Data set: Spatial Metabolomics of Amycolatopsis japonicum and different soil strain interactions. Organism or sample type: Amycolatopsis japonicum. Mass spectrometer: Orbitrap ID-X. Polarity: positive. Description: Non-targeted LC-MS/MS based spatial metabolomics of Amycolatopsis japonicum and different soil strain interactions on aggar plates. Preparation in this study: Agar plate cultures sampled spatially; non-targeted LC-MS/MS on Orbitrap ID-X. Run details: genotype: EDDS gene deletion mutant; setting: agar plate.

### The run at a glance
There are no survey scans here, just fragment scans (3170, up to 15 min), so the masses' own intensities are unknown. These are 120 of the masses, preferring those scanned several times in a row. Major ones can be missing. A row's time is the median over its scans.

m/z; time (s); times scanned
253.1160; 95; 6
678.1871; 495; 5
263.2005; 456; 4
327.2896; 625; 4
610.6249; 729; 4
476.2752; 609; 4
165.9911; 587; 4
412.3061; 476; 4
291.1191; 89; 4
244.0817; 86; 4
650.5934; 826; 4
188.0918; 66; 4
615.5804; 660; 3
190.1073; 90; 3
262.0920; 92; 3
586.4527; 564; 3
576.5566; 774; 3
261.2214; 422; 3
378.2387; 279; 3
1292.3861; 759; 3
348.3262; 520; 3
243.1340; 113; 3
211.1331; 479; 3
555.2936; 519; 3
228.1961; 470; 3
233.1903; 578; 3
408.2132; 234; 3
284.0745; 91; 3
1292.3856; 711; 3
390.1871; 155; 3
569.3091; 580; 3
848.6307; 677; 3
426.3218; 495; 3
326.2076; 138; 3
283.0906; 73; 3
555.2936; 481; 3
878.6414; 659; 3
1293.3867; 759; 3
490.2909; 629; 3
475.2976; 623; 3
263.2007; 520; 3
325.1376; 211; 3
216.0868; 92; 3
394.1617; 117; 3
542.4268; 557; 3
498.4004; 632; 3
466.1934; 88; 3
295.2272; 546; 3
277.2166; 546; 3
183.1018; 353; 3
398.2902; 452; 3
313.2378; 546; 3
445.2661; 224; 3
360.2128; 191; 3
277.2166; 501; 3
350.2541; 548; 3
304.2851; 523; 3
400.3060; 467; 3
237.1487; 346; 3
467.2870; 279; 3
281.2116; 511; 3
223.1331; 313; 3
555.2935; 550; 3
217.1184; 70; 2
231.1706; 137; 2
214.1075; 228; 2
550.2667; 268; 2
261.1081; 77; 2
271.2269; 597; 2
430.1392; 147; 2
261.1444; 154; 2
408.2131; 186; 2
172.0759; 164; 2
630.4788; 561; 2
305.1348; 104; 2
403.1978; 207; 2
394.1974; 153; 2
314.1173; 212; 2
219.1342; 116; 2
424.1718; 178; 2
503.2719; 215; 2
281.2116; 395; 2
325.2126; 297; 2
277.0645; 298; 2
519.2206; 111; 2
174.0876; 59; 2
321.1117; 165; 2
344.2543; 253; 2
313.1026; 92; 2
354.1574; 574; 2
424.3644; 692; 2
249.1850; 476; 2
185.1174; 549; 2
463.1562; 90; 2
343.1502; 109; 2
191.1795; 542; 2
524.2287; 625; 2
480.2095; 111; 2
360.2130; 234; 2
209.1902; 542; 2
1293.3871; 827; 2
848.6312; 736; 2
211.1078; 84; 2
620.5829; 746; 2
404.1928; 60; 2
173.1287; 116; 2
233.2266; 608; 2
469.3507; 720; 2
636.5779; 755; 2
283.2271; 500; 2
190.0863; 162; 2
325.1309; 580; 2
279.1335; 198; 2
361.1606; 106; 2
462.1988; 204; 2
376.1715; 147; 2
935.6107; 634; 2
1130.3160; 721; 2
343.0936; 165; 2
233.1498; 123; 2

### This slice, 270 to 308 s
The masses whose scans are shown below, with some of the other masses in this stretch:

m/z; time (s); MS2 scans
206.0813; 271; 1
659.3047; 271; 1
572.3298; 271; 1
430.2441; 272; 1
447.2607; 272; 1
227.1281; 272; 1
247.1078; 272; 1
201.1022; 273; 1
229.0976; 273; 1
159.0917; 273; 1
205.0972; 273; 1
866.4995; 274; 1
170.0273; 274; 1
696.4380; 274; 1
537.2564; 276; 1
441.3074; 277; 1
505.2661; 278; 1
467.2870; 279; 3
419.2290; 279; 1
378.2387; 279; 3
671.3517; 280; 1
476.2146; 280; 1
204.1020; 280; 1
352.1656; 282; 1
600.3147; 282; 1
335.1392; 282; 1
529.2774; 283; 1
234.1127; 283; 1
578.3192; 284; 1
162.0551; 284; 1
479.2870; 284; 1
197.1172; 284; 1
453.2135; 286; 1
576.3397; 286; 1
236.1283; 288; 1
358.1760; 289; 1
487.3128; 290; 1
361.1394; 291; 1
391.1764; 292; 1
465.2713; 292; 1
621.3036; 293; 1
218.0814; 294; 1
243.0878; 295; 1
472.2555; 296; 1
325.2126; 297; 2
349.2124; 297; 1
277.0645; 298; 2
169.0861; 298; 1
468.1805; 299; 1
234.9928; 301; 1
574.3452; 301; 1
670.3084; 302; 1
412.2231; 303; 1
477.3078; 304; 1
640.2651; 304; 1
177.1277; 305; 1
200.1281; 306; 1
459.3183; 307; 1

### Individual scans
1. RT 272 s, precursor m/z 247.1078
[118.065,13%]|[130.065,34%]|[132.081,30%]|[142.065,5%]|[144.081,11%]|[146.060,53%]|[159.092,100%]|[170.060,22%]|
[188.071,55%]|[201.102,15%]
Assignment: Putatively N-Acetyltryptophan (C13H14N2O3, [M+H]+): CC(O)=NC(Cc1c[nH]c2ccccc12)C(=O)O. Belongs to Organic acids and derivatives > Carboxylic acids and derivatives.
Assigned peaks:
118.065 C8H8N+ (piece *c1c[nH]c2ccccc12)
130.065 C9H8N+ indolylmethyl (quinolinium)
132.081 C9H10N+ (piece *Cc1c[nH]c2ccccc12)
142.065 C10H8N+
144.081 C10H10N+
146.060 C9H8NO+
159.092 C10H11N2+ tryptophan immonium
170.060 C11H8NO+ loss of C2H7NO2
188.071 C11H10NO2+ (piece *C(Cc1c[nH]c2ccccc12)C(=O)O)
201.102 C12H13N2O+ loss of CH2O2

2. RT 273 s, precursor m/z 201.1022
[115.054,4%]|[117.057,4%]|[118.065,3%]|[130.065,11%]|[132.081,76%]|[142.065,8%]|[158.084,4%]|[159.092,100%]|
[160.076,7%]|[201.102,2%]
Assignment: Composition C12H13N2O+; not identified further.
Assigned peaks:
130.065 C9H8N+ loss of C3H5NO
132.081 C9H10N+ loss of C3H3NO
142.065 C10H8N+ loss of C2H5NO
159.092 C10H11N2+ loss of C2H2O
160.076 C10H10NO+ loss of C2H3N
201.102 C12H13N2O+ precursor

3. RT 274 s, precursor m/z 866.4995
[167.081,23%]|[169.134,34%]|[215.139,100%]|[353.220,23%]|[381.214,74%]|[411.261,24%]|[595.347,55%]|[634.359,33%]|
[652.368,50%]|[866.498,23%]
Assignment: Fragments with one fitting formula: 169.134 C9H17N2O+, 167.081 C8H11N2O2+. Formula: undetermined. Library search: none.

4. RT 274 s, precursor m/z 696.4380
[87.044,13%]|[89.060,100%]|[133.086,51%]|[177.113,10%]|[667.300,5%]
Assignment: [M+NH4]+ of C30H62O16, probably HO-PEG15-OH, OCCOCCOCCOCCOCCOCCOCCOCCOCCOCCOCCOCCOCCOCCOCCO. Likely class: Organooxygen compounds.
Assigned peaks:
87.044 C4H7O2+
89.060 C4H9O2+ (piece *CCOCCO)
133.086 C6H13O3+ (piece *CCOCCOCCO)
177.113 C8H17O4+ (piece *CCOCCOCCOCCO)
Structure candidates for C30H62O16 [M+NH4]+, most likely first:
HO-PEG15-OH, OCCOCCOCCOCCOCCOCCOCCOCCOCCOCCOCCOCCOCCOCCOCCO 89%
none of these 11%

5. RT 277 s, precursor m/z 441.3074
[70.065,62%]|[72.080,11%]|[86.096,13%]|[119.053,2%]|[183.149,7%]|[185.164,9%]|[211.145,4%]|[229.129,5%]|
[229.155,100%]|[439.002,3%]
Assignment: Likely formula C22H40N4O5 ([M+H]+, ion C22H41N4O5+).
Assigned peaks:
70.065 C4H8N+
72.080 C4H10N+
86.096 C5H12N+
183.149 C10H19N2O+
185.164 C10H21N2O+
229.129 C9H17N4O3+
229.155 C11H21N2O3+
Structure candidates for C22H40N4O5 [M+H]+, most likely first:
CCC(C)C(N)C(=O)NC(C(=O)N1CCCC1C(=O)NC(C(=O)O)C(C)CC)C(C)C (in silico) 13%
none of these 87%

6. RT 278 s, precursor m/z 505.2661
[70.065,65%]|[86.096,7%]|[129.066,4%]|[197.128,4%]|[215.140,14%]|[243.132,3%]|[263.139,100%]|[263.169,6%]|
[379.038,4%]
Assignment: Likely formula C25H36N4O7 ([M+H]+, ion C25H37N4O7+).
Assigned peaks:
70.065 C4H8N+
86.096 C5H12N+
197.128 C10H17N2O2+
215.140 C10H19N2O3+
263.139 C14H19N2O3+

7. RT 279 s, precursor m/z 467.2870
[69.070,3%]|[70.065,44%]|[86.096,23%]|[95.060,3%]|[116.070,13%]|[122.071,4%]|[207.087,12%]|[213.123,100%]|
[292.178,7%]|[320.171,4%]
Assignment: Likely formula C23H38N4O6 ([M+H]+, ion C23H39N4O6+). Likely class: Polypeptides.
Assigned peaks:
70.065 C4H8N+
86.096 C5H12N+
116.070 C5H10NO2+
122.071 C6H8N3+
207.087 C9H11N4O2+
213.123 C10H17N2O3+

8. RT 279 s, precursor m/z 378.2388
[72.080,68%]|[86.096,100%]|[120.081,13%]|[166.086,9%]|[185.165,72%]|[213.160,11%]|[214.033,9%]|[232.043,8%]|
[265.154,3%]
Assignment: Likely formula C20H31N3O4 ([M+H]+, ion C20H32N3O4+). Likely class: Polypeptides.
Assigned peaks:
72.080 C4H10N+
86.096 C5H12N+
120.081 C8H10N+
166.086 C9H12NO2+
185.165 C10H21N2O+
213.160 C11H21N2O2+
Structure candidates for C20H31N3O4 [M+H]+, most likely first:
Ile-Val-Phe, CCC(C)C(N)C(=O)NC(C(=O)NC(Cc1ccccc1)C(=O)O)C(C)C 44%
Leu-Val-Phe, CC(C)CC(N)C(=O)NC(C(=O)NC(Cc1ccccc1)C(=O)O)C(C)C 4%
Val-Ile-Phe, CCC(C)C(NC(=O)C(N)C(C)C)C(=O)NC(Cc1ccccc1)C(=O)O 3%
none of these 49%

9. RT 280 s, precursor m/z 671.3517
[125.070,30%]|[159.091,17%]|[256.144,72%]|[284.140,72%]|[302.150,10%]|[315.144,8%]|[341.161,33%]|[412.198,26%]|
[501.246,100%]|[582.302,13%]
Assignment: Likely formula C32H46N8O8 ([M+H]+, ion C32H47N8O8+). Likely class: Polypeptides.
Assigned peaks:
125.070 C6H9N2O+
159.091 C10H11N2+
256.144 C15H18N3O+
284.140 C16H18N3O2+
302.150 C16H20N3O3+
341.161 C18H21N4O3+
412.198 C21H26N5O4+
582.302 C29H40N7O6+ loss of C3H7NO2

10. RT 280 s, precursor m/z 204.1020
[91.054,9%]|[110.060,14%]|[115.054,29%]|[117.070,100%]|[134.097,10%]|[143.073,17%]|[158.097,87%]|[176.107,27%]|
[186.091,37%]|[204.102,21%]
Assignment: Composition C12H14NO2+; not identified further.
Assigned peaks:
91.054 C7H7+
110.060 C6H8NO+ loss of C6H6O
115.054 C9H7+ loss of C3H7NO2
117.070 C9H9+ loss of C3H5NO2
134.097 C9H12N+ loss of C3H2O2
143.073 C10H9N+•
158.097 C11H12N+ loss of CH2O2
176.107 C11H14NO+ loss of CO
186.091 C12H12NO+ loss of H2O
204.102 C12H14NO2+ precursor

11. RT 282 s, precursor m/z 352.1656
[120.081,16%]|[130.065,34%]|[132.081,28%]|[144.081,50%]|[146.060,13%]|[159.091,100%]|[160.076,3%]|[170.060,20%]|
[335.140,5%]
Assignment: Trp-Phe, C20H21N3O3, [M+H]+, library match (level 2). SMILES NC(Cc1c[nH]c2ccccc12)C(=O)NC(Cc1ccccc1)C(=O)O. Belongs to Organic acids and derivatives > Carboxylic acids and derivatives.
Assigned peaks:
120.081 C8H10N+ phenylalanine immonium
130.065 C9H8N+ indolylmethyl (quinolinium)
132.081 C9H10N+ (piece *Cc1c[nH]c2ccccc12)
144.081 C10H10N+
146.060 C9H8NO+
159.091 C10H11N2+ tryptophan immonium
160.076 C10H10NO+
170.060 C11H8NO+

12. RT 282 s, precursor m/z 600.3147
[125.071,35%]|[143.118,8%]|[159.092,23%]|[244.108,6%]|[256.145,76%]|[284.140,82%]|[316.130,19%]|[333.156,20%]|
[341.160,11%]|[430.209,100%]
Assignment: Likely formula C29H41N7O7 ([M+H]+, ion C29H42N7O7+).
Assigned peaks:
125.071 C6H9N2O+
143.118 C7H15N2O+
159.092 C10H11N2+
244.108 C13H14N3O2+
256.145 C15H18N3O+
284.140 C16H18N3O2+
333.156 C16H21N4O4+
430.209 C21H28N5O5+

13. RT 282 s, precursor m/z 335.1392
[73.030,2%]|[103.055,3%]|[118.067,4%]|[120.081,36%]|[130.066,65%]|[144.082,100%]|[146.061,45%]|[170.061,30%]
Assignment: Comes out with scan 11, and together they fit one molecule, C20H21N3O3, as [M+H]+ there and [M+H-NH3]+ here. The ion is then C20H19N2O3+.

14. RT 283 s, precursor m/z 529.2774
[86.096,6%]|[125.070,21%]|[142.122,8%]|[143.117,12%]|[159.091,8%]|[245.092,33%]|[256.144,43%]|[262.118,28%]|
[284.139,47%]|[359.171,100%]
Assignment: Likely formula C26H36N6O6 ([M+H]+, ion C26H37N6O6+). Likely class: Polypeptides.
Assigned peaks:
86.096 C5H12N+
125.070 C6H9N2O+
142.122 C8H16NO+
143.117 C7H15N2O+
159.091 C10H11N2+
245.092 C13H13N2O3+
256.144 C15H18N3O+
262.118 C13H16N3O3+
284.139 C16H18N3O2+
359.171 C18H23N4O4+
Structure candidates for C26H36N6O6 [M+H]+, most likely first:
CCC(C)C(NC(=O)CN)C(=O)N1CCCC1C(=O)NC(Cc1c[nH]c2ccccc12)C(=O)NCC(=O)O (in silico) 7%
CC(C)CC(NC(=O)CN)C(=O)N1CCCC1C(=O)NC(Cc1c[nH]c2ccccc12)C(=O)NCC(=O)O (in silico) 7%
none of these 86%

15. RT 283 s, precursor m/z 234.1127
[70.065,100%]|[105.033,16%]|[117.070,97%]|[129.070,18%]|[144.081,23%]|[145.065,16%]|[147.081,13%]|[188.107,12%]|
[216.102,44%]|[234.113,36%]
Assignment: Composition C13H16NO3+; not identified further.
Assigned peaks:
70.065 C4H8N+
105.033 C7H5O+
117.070 C9H9+
129.070 C10H9+
144.081 C10H10N+ loss of C3H6O3
145.065 C10H9O+ loss of C3H7NO2
147.081 C10H11O+ loss of C3H5NO2
188.107 C12H14NO+ loss of CH2O2
216.102 C13H14NO2+ loss of H2O
234.113 C13H16NO3+ precursor

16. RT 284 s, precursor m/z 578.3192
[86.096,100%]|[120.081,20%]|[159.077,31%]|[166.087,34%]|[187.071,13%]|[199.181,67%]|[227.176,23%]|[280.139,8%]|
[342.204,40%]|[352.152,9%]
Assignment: Tentative composition C28H44N5O8+.
Assigned peaks:
86.096 C5H12N+
120.081 C8H10N+
159.077 C6H11N2O3+
166.087 C9H12NO2+
187.071 C7H11N2O4+
199.181 C11H23N2O+
227.176 C12H23N2O2+
280.139 C11H22NO7+

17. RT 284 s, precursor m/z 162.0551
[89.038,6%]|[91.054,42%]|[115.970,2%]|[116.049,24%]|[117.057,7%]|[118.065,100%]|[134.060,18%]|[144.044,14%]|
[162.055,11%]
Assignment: Neutral formula C9H7NO2 ([M+H]+); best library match Indole-3-carboxylic acid, SMILES c1ccc2[nH]cc(C(=O)O)c2c1. Belongs to Indoles and derivatives.
Assigned peaks:
89.038 C7H5+ loss of C2H3NO2
91.054 C7H7+ loss of C2HNO2
116.049 C8H6N+ loss of CH2O2
118.065 C8H8N+ loss of CO2
134.060 C8H8NO+ loss of CO
144.044 C9H6NO+ loss of H2O
162.055 C9H8NO2+ precursor

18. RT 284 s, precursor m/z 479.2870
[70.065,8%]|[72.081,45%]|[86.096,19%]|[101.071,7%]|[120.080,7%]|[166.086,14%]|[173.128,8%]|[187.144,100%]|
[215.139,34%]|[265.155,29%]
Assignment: Likely formula C24H38N4O6 ([M+H]+, ion C24H39N4O6+). Likely class: Polypeptides.
Assigned peaks:
70.065 C4H8N+
72.081 C4H10N+
86.096 C5H12N+
101.071 C4H9N2O+
120.080 C8H10N+
166.086 C9H12NO2+
173.128 C8H17N2O2+
187.144 C9H19N2O2+
215.139 C10H19N2O3+
265.155 C14H21N2O3+

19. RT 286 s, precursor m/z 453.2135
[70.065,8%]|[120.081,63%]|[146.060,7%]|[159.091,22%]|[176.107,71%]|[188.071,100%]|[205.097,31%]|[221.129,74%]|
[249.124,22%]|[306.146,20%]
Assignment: [M+H]+ of C24H28N4O5; probably CC(O)C(N)C(=O)NC(Cc1ccccc1)C(=O)NC(Cc1c[nH]c2ccccc12)C(=O)O or a near isomer. Likely class: Polypeptides.
Assigned peaks:
70.065 C4H8N+
120.081 C8H10N+
146.060 C9H8NO+
159.091 C10H11N2+
176.107 C11H14NO+
188.071 C11H10NO2+
205.097 C11H13N2O2+
221.129 C12H17N2O2+
249.124 C13H17N2O3+

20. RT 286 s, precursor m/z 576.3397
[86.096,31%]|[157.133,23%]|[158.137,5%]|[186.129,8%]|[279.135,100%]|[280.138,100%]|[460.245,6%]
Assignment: Likely formula C29H45N5O7 ([M+H]+, ion C29H46N5O7+). Likely class: Polypeptides. A better scan would help confirm this.
Assigned peaks:
86.096 C5H12N+
157.133 C8H17N2O+
280.138 C11H22NO7+
460.245 C24H34N3O6+

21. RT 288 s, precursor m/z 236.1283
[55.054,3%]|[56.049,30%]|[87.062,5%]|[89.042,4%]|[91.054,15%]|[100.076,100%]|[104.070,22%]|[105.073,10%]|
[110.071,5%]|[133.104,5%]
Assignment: Likely formula C13H17NO3 ([M+H]+, ion C13H18NO3+).
Assigned peaks:
56.049 C3H6N+
91.054 C7H7+
100.076 C5H10NO+
104.070 C4H10NO2+
Structure candidates for C13H17NO3 [M+H]+, most likely first:
romifenone, O=C(CCN1CCOCC1)c1ccccc1O 44%
none of these 56%

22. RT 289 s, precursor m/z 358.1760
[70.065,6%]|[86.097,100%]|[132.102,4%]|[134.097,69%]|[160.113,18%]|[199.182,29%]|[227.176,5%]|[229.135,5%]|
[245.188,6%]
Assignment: Fragments with one fitting formula: 86.097 C5H12N+, 70.065 C4H8N+. Commonly read as 86.097 (leucine or isoleucine immonium), though other structures fit. Formula: undetermined. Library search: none.

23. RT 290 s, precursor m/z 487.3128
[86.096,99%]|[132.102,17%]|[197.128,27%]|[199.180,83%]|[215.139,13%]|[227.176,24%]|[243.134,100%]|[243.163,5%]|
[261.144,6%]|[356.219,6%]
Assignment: Likely formula C23H42N4O7 ([M+H]+, ion C23H43N4O7+).
Assigned peaks:
86.096 C5H12N+
132.102 C6H14NO2+
197.128 C10H17N2O2+
199.180 C11H23N2O+
215.139 C10H19N2O3+
227.176 C12H23N2O2+
243.134 C11H19N2O4+
261.144 C11H21N2O5+

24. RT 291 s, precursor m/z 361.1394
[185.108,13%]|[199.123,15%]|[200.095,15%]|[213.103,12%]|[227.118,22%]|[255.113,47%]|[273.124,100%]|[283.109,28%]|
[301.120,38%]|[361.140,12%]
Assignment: Likely formula C18H20N2O6 ([M+H]+, ion C18H21N2O6+).
Assigned peaks:
185.108 C12H13N2+
199.123 C13H15N2+
200.095 C12H12N2O+•
213.103 C13H13N2O+
227.118 C14H15N2O+
255.113 C15H15N2O2+
273.124 C15H17N2O3+ loss of C3H4O3
361.140 C18H21N2O6+ precursor
Structure candidates for C18H20N2O6 [M+H]+, most likely first:
CC1=C(CCC(=O)O)C(=Cc2[nH]c(C=O)c(C)c2CCC(=O)O)NC1=O (in silico) 9%
Cc1c(-c2[nH]c(C=O)c(CCC(=O)O)c2C)[nH]c(C=O)c1CCC(=O)O (in silico) 3%
Cc1c(C=O)[nH]c(-c2[nH]c(C=O)c(C)c2CCC(=O)O)c1CCC(=O)O (in silico) 3%
none of these 85%

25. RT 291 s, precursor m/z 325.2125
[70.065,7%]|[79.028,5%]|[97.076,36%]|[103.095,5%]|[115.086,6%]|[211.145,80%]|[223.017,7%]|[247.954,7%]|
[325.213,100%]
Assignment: Composition C17H29N2O4+; not identified further. Likely class: Carboxylic acids and derivatives.
Assigned peaks:
70.065 C4H8N+
97.076 C5H9N2+
115.086 C5H11N2O+
211.145 C11H19N2O2+
325.213 C17H29N2O4+ precursor

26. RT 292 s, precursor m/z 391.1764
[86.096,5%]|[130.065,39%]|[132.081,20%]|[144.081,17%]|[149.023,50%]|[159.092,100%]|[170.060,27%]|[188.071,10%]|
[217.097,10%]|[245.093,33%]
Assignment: Putatively H-trp-trp-oh (C22H22N4O3, [M+H]+): NC(Cc1c[nH]c2ccccc12)C(=O)NC(Cc1c[nH]c2ccccc12)C(=O)O. Class: Organic acids and derivatives > Carboxylic acids and derivatives.
Assigned peaks:
86.096 C5H12N+
130.065 C9H8N+ indolylmethyl (quinolinium)
132.081 C9H10N+ (piece *Cc1c[nH]c2ccccc12)
144.081 C10H10N+
149.023 C8H5O3+
159.092 C10H11N2+ tryptophan immonium
170.060 C11H8NO+
188.071 C11H10NO2+ (piece *C(Cc1c[nH]c2ccccc12)C(=O)O)
217.097 C12H13N2O2+
245.093 C13H13N2O3+

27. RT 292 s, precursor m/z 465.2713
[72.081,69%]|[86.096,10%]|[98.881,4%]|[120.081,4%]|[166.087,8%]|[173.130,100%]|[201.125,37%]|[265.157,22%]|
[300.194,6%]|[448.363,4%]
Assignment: Fragments with one fitting formula: 86.096 C5H12N+, 72.081 C4H10N+. Formula: undetermined. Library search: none.

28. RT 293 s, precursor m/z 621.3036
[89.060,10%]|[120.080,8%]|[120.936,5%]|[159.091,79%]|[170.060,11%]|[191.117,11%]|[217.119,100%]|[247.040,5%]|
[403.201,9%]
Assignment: Fragments with one fitting formula: 159.091 C10H11N2+, 120.080 C8H10N+, 89.060 C4H9O2+. Commonly read as 159.091 (tryptophan immonium), though other structures fit. Formula: undetermined. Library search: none.

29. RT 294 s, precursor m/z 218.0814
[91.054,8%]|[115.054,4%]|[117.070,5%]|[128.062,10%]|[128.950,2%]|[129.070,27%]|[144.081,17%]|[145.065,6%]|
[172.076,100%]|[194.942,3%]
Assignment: Likely formula C12H11NO3 ([M+H]+, ion C12H12NO3+).
Assigned peaks:
91.054 C7H7+
117.070 C9H9+
128.062 C10H8+•
129.070 C10H9+ loss of C2H3NO3
144.081 C10H10N+ loss of C2H2O3
145.065 C10H9O+ loss of C2H3NO2
172.076 C11H10NO+ loss of CH2O2
Structure candidates for C12H11NO3 [M+H]+, most likely first:
O=C1NC(C(=O)O)CC1=Cc1ccccc1 (in silico) 8%
2-oxo-3-phenyl-1,4-dihydropyridine-3-carboxylic acid, O=C(O)C1(c2ccccc2)CC=CNC1=O 4%
none of these 88%

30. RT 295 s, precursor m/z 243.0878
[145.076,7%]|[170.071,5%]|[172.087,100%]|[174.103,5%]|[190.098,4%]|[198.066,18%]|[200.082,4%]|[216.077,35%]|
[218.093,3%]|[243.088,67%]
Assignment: Neutral formula C12H10N4O2 ([M+H]+); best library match lumichrome, SMILES Cc1cc2nc3nc(O)nc(O)c3nc2cc1C.
Assigned peaks:
145.076 C9H9N2+ loss of C3H2N2O2
170.071 C10H8N3+ loss of C2H3NO2
172.087 C10H10N3+ loss of C2HNO2
198.066 C11H8N3O+ loss of CH3NO
200.082 C11H10N3O+ loss of HNCO
216.077 C11H10N3O2+ loss of HCN
243.088 C12H11N4O2+ precursor

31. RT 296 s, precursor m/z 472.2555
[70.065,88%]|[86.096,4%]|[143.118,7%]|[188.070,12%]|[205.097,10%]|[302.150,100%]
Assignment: Likely formula C24H33N5O5 ([M+H]+, ion C24H34N5O5+).
Assigned peaks:
70.065 C4H8N+
86.096 C5H12N+
143.118 C7H15N2O+
188.070 C11H10NO2+
205.097 C11H13N2O2+
302.150 C16H20N3O3+
Structure candidates for C24H33N5O5 [M+H]+, most likely first:
CCC(C)C(NC(=O)CN)C(=O)N1CCCC1C(=O)NC(Cc1c[nH]c2ccccc12)C(=O)O (in silico) 13%
CC(C)CC(NC(=O)CN)C(=O)N1CCCC1C(=O)NC(Cc1c[nH]c2ccccc12)C(=O)O (in silico) 9%
none of these 78%

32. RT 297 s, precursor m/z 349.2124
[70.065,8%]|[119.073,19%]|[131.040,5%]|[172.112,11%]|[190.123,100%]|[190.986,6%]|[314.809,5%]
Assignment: Likely formula C19H28N2O4 ([M+H]+, ion C19H29N2O4+). Likely class: Carboxylic acids and derivatives.
Assigned peaks:
70.065 C4H8N+
119.073 C8H9N+•
172.112 C12H14N+
190.123 C12H16NO+
Structure candidates for C19H28N2O4 [M+H]+, most likely first:
CC(=O)C(C)NC(Cc1ccccc1)C(=O)NC(CC(C)C)C(=O)O (in silico) 13%
none of these 87%

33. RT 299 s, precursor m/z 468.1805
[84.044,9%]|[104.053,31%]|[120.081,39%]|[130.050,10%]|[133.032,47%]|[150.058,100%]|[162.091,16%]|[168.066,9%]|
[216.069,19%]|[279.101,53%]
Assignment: Likely formula C21H29N3O7S ([M+H]+, ion C21H30N3O7S+).
Assigned peaks:
84.044 C4H6NO+
104.053 C4H10NS+
120.081 C8H10N+
130.050 C5H8NO3+
133.032 C5H9O2S+
150.058 C5H12NO2S+
162.091 C10H12NO+
168.066 C8H10NO3+
216.069 C9H14NO3S+
Structure candidates for C21H29N3O7S [M+H]+, most likely first:
CSCCC(NC(=O)CCC(NC(=O)C(Cc1ccccc1)NC(C)=O)C(=O)O)C(=O)O (in silico) 22%
none of these 78%

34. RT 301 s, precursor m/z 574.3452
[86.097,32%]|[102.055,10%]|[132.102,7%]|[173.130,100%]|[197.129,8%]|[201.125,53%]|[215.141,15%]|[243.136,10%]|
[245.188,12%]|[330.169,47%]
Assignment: Likely formula C26H47N5O9 ([M+H]+, ion C26H48N5O9+).

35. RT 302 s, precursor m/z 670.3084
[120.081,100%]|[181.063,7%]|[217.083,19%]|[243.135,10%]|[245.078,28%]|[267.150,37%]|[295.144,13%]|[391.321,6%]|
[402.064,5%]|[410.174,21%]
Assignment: Likely formula C33H43N5O10 ([M+H]+, ion C33H44N5O10+). Likely class: Carboxylic acids and derivatives.
Assigned peaks:
120.081 C8H10N+
243.135 C14H17N3O+•
295.144 C18H19N2O2+

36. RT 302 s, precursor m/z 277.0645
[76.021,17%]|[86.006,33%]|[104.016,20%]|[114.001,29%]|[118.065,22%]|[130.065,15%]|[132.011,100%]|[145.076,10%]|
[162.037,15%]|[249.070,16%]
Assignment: Likely formula C13H12N2O3S ([M+H]+, ion C13H13N2O3S+).
Assigned peaks:
76.021 C2H6NS+
86.006 C3H4NS+
104.016 C3H6NOS+
114.001 C4H4NOS+
118.065 C8H8N+
130.065 C9H8N+
132.011 C4H6NO2S+
145.076 C9H9N2+
162.037 C9H8NS+
249.070 C12H13N2O2S+ loss of CO
Structure candidates for C13H12N2O3S [M+H]+, most likely first:
O=C(O)C1CSC(c2c[nH]c3ccccc23)C(=O)N1 (in silico) 9%
O=C(O)C1CSC(=O)C(c2c[nH]c3ccccc23)N1 (in silico) 4%
none of these 87%

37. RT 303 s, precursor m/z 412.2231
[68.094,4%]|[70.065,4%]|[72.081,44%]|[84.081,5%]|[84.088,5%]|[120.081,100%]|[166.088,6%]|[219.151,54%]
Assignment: Fragments with one fitting formula: 84.081 C5H10N+, 72.081 C4H10N+. Formula: undetermined. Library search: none.

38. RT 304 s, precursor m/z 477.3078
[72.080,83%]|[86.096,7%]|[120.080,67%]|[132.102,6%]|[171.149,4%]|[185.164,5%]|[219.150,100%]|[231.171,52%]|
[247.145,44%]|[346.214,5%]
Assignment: Likely formula C25H40N4O5 ([M+H]+, ion C25H41N4O5+).
Assigned peaks:
72.080 C4H10N+
86.096 C5H12N+
120.080 C8H10N+
132.102 C6H14NO2+
171.149 C9H19N2O+
185.164 C10H21N2O+
219.150 C13H19N2O+
231.171 C11H23N2O3+
247.145 C14H19N2O2+
Structure candidates for C25H40N4O5 [M+H]+, most likely first:
CC(C)CC(NC(=O)C(NC(=O)C(NC(=O)C(N)Cc1ccccc1)C(C)C)C(C)C)C(=O)O (in silico) 11%
CCC(C)C(NC(=O)C(NC(=O)C(NC(=O)C(N)Cc1ccccc1)C(C)C)C(C)C)C(=O)O (in silico) 3%
none of these 86%

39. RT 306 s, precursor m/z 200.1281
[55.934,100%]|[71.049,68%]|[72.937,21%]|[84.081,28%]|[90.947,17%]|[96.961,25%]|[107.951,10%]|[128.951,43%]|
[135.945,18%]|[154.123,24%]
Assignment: Likely formula C10H17NO3 ([M+H]+, ion C10H18NO3+). Much of the strong signal is not assigned to this ion.

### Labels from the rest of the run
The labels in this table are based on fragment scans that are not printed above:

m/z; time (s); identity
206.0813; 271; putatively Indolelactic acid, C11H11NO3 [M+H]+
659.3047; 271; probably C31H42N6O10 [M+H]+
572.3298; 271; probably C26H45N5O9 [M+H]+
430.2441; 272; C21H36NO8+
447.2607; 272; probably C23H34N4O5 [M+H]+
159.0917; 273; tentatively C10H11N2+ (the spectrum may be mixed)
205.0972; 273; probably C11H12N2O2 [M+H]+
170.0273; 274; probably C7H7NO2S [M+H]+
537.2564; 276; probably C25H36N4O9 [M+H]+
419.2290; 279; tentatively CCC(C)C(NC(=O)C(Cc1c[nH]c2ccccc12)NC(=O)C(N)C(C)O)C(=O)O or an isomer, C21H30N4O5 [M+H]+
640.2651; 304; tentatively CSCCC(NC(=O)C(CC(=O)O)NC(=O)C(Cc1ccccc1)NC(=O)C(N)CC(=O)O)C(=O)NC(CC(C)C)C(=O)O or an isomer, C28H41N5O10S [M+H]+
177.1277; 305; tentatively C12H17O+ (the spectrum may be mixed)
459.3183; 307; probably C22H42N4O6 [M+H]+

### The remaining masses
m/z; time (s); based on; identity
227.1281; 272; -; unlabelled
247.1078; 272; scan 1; putatively N-Acetyltryptophan, C13H14N2O3 [M+H]+
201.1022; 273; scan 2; C12H13N2O+
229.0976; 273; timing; probably [M+H-H2O]+ of the molecule that gives 247.1078 (putatively N-Acetyltryptophan)
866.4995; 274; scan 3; unlabelled
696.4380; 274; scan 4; likely HO-PEG15-OH, C30H62O16 [M+NH4]+, usually a lab contaminant
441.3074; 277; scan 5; probably C22H40N4O5 [M+H]+
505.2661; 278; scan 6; probably C25H36N4O7 [M+H]+
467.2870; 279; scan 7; probably C23H38N4O6 [M+H]+
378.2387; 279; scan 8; probably C20H31N3O4 [M+H]+
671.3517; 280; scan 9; probably C32H46N8O8 [M+H]+
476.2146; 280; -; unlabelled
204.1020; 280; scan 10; C12H14NO2+
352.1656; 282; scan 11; putatively Trp-Phe, C20H21N3O3 [M+H]+
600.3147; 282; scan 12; probably C29H41N7O7 [M+H]+
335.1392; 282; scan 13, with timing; probably [M+H-NH3]+ of the molecule that gives 352.1656 (putatively Trp-Phe)
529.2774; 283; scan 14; probably C26H36N6O6 [M+H]+
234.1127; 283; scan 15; C13H16NO3+
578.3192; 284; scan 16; tentatively C28H44N5O8+
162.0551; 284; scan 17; putatively Indole-3-carboxylic acid, C9H7NO2 [M+H]+
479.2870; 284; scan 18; probably C24H38N4O6 [M+H]+
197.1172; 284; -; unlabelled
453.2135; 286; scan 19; likely CC(O)C(N)C(=O)NC(Cc1ccccc1)C(=O)NC(Cc1c[nH]c2ccccc12)C(=O)O or an isomer, C24H28N4O5 [M+H]+
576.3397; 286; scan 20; probably C29H45N5O7 [M+H]+
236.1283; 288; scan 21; probably C13H17NO3 [M+H]+
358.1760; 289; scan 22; unlabelled
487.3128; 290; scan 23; probably C23H42N4O7 [M+H]+
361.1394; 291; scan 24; probably C18H20N2O6 [M+H]+
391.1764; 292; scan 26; putatively H-trp-trp-oh, C22H22N4O3 [M+H]+
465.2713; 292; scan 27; unlabelled
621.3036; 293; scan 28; unlabelled
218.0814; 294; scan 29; probably C12H11NO3 [M+H]+
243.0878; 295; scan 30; putatively lumichrome, C12H10N4O2 [M+H]+
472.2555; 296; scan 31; probably C24H33N5O5 [M+H]+
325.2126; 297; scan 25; C17H29N2O4+
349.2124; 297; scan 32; probably C19H28N2O4 [M+H]+
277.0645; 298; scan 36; probably C13H12N2O3S [M+H]+
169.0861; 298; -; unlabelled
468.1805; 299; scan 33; probably C21H29N3O7S [M+H]+
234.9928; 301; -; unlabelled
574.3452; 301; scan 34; probably C26H47N5O9 [M+H]+
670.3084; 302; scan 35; probably C33H43N5O10 [M+H]+
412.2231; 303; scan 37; unlabelled
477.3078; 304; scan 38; probably C25H40N4O5 [M+H]+
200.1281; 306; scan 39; probably C10H17NO3 [M+H]+ (the spectrum may be mixed)

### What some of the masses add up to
- At 272 s, 2 masses probably come from one molecule, putatively N-Acetyltryptophan (C13H14N2O3): 247.1078 [M+H]+ and 229.0976 [M+H-H2O]+.
- At 282 s, 2 masses probably come from one molecule, putatively Trp-Phe (C20H21N3O3): 352.1656 [M+H]+ and 335.1392 [M+H-NH3]+.